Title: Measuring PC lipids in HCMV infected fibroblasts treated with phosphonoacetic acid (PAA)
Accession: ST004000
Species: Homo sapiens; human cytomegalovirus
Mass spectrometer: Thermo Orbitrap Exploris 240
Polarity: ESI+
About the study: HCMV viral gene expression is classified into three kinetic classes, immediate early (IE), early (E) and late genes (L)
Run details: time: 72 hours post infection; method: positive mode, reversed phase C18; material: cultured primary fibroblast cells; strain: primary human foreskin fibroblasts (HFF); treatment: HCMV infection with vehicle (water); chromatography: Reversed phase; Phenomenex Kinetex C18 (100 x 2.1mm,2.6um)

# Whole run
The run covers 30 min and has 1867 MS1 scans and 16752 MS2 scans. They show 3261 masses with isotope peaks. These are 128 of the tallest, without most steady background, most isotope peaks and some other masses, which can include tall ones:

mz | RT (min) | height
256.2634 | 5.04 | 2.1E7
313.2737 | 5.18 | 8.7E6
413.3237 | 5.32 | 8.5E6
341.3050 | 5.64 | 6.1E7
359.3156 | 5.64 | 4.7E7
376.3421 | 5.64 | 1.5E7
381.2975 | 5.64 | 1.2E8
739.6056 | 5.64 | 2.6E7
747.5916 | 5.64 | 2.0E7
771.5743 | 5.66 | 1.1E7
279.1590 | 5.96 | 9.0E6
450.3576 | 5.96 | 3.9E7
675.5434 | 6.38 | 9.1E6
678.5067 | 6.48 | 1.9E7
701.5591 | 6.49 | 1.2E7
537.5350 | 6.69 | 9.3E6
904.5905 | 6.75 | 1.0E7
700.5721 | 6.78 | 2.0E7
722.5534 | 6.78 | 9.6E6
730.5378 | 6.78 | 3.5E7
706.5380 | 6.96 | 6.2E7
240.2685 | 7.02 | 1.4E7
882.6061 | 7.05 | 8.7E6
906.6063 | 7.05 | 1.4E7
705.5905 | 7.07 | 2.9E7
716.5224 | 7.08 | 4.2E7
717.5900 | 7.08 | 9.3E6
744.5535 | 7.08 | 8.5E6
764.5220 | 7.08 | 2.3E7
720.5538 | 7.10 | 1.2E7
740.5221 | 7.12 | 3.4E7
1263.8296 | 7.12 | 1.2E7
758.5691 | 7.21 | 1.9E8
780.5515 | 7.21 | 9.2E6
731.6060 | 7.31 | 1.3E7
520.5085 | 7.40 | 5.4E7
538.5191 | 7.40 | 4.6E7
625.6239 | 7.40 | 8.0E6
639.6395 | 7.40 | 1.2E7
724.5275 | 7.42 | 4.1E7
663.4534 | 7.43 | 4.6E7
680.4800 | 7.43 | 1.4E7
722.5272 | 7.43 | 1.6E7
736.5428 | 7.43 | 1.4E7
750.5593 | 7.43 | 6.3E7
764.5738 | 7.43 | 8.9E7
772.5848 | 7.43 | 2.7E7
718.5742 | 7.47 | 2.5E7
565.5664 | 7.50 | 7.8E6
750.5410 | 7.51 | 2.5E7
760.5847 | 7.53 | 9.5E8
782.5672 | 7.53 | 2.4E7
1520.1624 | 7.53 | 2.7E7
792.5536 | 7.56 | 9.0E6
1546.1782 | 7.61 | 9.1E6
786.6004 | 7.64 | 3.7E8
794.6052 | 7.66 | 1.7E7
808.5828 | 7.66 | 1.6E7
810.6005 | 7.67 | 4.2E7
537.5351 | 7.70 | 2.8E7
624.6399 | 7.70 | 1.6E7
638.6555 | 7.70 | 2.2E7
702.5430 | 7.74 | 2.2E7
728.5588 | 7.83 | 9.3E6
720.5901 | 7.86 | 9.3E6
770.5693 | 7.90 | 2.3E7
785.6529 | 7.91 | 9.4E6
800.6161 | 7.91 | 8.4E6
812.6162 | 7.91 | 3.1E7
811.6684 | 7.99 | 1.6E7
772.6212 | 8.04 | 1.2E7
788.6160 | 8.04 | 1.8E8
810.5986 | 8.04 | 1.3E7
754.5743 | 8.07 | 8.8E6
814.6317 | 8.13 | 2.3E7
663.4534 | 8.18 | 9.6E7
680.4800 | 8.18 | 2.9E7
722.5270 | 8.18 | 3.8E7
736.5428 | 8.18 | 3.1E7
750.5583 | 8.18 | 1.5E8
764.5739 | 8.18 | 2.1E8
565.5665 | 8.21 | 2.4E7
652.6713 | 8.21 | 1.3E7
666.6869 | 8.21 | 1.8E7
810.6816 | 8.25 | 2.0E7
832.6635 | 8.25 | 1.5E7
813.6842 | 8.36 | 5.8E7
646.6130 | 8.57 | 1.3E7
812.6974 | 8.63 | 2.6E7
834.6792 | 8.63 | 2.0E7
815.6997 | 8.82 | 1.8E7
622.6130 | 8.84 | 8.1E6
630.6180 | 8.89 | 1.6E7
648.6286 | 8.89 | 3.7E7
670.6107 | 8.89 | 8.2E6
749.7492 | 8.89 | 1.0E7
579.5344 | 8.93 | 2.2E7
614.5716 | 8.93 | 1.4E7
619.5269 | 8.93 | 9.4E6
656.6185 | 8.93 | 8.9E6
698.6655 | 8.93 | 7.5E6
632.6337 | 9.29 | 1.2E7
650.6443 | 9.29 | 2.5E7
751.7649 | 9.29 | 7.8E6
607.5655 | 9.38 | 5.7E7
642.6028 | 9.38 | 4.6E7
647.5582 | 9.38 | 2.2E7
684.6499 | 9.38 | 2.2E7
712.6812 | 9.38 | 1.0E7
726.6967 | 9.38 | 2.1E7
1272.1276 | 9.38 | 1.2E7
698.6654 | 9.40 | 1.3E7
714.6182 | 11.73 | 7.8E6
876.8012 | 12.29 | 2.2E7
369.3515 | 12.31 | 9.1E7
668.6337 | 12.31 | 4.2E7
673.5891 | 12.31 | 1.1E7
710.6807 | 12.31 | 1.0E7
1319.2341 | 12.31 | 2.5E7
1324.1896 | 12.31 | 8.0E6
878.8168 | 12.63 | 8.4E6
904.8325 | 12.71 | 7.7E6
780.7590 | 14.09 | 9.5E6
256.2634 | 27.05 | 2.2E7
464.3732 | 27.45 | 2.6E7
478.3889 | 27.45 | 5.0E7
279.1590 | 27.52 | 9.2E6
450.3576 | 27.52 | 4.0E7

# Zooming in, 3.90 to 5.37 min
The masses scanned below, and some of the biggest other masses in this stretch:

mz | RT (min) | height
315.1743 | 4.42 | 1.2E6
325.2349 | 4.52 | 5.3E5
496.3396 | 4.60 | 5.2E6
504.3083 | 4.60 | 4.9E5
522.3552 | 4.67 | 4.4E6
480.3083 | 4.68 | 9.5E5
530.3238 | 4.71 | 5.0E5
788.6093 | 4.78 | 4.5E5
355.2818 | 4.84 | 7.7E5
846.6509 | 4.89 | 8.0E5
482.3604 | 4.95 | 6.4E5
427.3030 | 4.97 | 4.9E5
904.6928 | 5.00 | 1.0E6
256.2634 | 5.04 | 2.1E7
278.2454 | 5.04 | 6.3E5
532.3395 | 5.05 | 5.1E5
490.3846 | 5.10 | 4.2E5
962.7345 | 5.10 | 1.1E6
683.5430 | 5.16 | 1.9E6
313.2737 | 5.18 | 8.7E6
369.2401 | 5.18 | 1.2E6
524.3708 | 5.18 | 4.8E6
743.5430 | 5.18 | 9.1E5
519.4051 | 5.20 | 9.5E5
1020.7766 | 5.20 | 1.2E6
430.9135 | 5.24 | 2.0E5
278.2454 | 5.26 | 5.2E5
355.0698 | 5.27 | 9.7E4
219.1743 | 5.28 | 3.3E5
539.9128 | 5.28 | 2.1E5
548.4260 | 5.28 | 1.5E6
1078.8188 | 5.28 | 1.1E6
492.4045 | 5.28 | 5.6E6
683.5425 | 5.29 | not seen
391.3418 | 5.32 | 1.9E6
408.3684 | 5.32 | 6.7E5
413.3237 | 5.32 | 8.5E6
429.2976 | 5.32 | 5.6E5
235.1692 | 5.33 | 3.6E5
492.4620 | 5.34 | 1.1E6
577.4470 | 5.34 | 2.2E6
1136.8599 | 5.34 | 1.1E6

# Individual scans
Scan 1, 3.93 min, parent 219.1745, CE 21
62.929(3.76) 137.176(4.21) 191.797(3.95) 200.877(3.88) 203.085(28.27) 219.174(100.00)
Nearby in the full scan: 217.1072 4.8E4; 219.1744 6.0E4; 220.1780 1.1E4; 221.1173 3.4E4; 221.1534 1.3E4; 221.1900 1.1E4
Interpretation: Ion formula probably C15H23O+. A better scan would help confirm this.

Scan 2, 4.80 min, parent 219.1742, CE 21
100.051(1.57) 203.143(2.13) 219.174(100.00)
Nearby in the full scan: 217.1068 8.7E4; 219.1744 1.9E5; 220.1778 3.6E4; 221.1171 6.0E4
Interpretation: Ion formula probably C15H23O+. A better scan would help confirm this. (p = 0.84).
Peak assignments:
203.143: C14H19O+
219.174: C15H23O+ (precursor)

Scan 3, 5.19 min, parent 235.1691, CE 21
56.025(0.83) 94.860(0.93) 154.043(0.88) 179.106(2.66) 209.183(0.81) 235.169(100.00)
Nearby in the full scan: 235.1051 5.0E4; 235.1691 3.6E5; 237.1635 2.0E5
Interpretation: Ion formula probably C15H23O2+. (p = 0.89).
Peak assignments:
179.106: C11H15O2+
235.169: C15H23O2+ (precursor)

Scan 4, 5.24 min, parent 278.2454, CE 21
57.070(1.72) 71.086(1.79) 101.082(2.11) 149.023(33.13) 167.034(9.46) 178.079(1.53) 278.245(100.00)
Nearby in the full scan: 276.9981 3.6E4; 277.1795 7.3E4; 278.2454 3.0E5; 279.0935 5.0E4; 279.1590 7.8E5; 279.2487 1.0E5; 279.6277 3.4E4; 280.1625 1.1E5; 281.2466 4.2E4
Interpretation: Candidate ion formulas, none certain: C16H33NNaO+ 0.10.

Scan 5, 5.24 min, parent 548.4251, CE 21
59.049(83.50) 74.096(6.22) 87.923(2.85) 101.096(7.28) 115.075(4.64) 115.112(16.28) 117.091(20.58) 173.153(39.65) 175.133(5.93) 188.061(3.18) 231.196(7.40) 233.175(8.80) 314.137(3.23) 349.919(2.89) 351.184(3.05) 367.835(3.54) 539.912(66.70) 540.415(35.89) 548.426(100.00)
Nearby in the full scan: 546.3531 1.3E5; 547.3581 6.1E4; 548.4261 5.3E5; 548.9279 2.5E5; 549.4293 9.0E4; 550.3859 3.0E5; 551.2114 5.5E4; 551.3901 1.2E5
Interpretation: Likely multiply charged ion. Another ion of the same compound would help confirm this. (p = 0.90)

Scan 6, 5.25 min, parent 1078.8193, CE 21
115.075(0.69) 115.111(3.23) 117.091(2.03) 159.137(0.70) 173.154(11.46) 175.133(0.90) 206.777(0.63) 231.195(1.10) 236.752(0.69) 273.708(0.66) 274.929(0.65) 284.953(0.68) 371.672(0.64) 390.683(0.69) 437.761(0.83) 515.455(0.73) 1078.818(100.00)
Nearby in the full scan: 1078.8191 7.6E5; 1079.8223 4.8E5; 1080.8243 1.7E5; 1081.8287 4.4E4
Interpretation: Unknown.

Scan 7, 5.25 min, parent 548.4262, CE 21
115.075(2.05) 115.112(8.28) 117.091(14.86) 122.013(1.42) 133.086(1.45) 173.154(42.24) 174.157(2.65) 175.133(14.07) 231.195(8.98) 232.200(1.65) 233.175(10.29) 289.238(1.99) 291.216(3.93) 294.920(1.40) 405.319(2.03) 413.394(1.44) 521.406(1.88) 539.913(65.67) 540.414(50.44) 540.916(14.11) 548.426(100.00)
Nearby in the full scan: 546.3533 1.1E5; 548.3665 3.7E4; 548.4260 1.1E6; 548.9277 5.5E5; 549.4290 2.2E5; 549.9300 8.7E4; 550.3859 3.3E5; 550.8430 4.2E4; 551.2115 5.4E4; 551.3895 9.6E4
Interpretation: Likely multiply charged ion. Another ion of the same compound would help confirm this. (p = 0.90)

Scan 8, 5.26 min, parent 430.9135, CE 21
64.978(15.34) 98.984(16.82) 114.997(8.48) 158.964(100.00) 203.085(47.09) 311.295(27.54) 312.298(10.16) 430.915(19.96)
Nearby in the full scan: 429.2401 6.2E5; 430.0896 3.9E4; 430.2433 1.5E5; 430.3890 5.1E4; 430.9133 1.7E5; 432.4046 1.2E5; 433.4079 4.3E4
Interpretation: Likely salt cluster ion. A better scan would help confirm this. (p = 0.78) The spectrum may be mixed.

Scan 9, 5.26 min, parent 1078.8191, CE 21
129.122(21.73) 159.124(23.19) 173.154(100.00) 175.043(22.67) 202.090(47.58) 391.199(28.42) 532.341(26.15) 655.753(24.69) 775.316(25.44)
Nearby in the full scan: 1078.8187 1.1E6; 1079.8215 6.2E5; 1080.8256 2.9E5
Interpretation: Unassigned.

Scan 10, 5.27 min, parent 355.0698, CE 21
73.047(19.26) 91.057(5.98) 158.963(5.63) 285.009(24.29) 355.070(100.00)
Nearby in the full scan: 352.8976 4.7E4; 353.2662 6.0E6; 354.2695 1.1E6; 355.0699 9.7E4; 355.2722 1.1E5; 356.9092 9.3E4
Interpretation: Likely siloxane background ion. (p = 0.95) The spectrum may be mixed.

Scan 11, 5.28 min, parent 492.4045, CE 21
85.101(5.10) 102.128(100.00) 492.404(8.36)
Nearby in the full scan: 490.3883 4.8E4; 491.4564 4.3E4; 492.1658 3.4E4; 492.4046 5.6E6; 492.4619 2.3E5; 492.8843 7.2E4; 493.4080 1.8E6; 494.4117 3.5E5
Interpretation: [M+H]+ of C30H53NO4; a weak lead is CCCCCCNC(=O)CCC(C)C1CCC2C3C(O)CC4CC(O)CCC4(C)C3CC(O)C12C or something close to it. (p = 0.62).
Ranked candidates for C30H53NO4 [M+H]+:
0.24 CCCCCCNC(=O)CCC(C)C1CCC2C3C(O)CC4CC(O)CCC4(C)C3CC(O)C12C
0.04 CCCCCCNC(=O)CCC(C)C1CCC2C3C(O)C(O)C4CC(O)CCC4(C)C3CCC12C (in silico)
0.72 not listed
Peak assignments:
85.101: C6H13+
102.128: C6H16N+
492.404: C30H54NO4+ (precursor)

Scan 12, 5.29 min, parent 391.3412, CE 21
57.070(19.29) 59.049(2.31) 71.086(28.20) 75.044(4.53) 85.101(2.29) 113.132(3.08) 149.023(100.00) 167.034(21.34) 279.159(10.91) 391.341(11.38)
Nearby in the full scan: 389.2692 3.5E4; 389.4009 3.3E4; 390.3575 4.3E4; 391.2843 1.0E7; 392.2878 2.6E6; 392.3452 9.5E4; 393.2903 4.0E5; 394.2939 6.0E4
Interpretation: Ion formula probably C22H47O5+. The spectrum may be mixed.

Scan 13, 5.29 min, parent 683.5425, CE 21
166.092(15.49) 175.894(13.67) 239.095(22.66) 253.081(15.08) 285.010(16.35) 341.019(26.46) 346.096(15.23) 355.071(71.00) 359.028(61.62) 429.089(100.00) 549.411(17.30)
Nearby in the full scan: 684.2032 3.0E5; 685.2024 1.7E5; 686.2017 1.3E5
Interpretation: Likely siloxane background ion. (p = 0.95)

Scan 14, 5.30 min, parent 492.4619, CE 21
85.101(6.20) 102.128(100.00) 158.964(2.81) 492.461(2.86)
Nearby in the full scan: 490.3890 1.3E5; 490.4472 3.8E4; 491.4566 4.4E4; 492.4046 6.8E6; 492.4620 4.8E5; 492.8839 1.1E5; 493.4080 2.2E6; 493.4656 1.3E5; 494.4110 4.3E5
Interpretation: No confident match or formula. The spectrum may be mixed.

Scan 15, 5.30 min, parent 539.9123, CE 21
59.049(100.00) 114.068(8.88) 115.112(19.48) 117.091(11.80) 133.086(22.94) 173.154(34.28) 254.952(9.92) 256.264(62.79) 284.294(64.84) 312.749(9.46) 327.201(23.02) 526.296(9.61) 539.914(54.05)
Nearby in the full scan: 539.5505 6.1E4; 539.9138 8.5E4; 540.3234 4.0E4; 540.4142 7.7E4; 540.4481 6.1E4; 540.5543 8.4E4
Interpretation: Unassigned. The spectrum may be mixed.

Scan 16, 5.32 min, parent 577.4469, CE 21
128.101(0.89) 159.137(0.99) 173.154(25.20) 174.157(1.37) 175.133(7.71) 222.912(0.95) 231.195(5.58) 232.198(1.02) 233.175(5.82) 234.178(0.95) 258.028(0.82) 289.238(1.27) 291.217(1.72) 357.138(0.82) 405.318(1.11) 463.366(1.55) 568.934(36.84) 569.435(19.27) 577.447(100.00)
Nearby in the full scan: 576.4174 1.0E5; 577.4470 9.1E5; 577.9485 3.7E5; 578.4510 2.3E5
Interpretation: Likely multiply charged ion. Another ion of the same compound would help confirm this. (p = 0.90)

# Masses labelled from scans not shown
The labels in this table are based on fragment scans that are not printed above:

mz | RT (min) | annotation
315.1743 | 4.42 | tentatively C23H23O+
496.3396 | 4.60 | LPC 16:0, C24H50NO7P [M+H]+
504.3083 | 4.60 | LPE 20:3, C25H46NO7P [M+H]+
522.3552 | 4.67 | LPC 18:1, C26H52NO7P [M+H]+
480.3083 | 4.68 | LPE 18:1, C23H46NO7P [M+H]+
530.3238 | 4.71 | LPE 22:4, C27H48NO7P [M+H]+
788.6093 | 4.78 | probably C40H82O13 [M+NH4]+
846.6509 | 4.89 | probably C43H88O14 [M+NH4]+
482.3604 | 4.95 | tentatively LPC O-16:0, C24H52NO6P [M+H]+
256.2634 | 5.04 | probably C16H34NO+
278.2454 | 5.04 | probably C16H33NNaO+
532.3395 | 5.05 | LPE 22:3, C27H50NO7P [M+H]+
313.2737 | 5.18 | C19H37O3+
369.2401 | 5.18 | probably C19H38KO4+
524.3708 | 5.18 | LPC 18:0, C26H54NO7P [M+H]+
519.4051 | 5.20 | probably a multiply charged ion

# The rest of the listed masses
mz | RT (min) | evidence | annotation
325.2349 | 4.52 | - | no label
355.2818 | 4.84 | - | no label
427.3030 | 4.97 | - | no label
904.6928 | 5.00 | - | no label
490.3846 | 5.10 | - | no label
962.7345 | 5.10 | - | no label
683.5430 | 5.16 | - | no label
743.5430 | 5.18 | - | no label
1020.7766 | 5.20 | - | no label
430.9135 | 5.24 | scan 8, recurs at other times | probably a salt cluster ion (perhaps background, or a peak's tail)
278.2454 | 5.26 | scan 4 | no label
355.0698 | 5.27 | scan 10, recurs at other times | probably a siloxane background ion (perhaps background, or a peak's tail)
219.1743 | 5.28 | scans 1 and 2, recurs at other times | tentatively C15H23O+ (perhaps background, or a peak's tail)
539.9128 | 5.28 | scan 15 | no label
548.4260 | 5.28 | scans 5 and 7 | probably a multiply charged ion
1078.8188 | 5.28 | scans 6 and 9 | no label
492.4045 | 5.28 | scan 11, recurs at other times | tentatively CCCCCCNC(=O)CCC(C)C1CCC2C3C(O)CC4CC(O)CCC4(C)C3CC(O)C12C or an isomer, C30H53NO4 [M+H]+ (perhaps background, or a peak's tail)
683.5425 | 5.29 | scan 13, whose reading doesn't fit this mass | no label
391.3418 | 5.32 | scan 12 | tentatively C22H47O5+ (the spectrum may be mixed), which with 413.3237, 408.3684 and 429.2976 fits [M+H]+ of C22H46O5
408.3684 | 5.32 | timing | probably [M+NH4]+ of the molecule that gives 391.3418 (tentatively C22H46O5)
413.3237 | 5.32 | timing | probably [M+Na]+ of the molecule that gives 391.3418 (tentatively C22H46O5)
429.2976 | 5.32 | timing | probably [M+K]+ of the molecule that gives 391.3418 (tentatively C22H46O5)
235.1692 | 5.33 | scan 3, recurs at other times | tentatively C15H23O2+ (perhaps background, or a peak's tail)
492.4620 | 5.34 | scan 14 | no label
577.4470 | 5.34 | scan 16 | probably a multiply charged ion
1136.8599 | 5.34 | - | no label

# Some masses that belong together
- At 5.32 min, 4 masses probably come from one molecule, C22H46O5: 391.3418 [M+H]+, 413.3237 [M+Na]+, 408.3684 [M+NH4]+ and 429.2976 [M+K]+.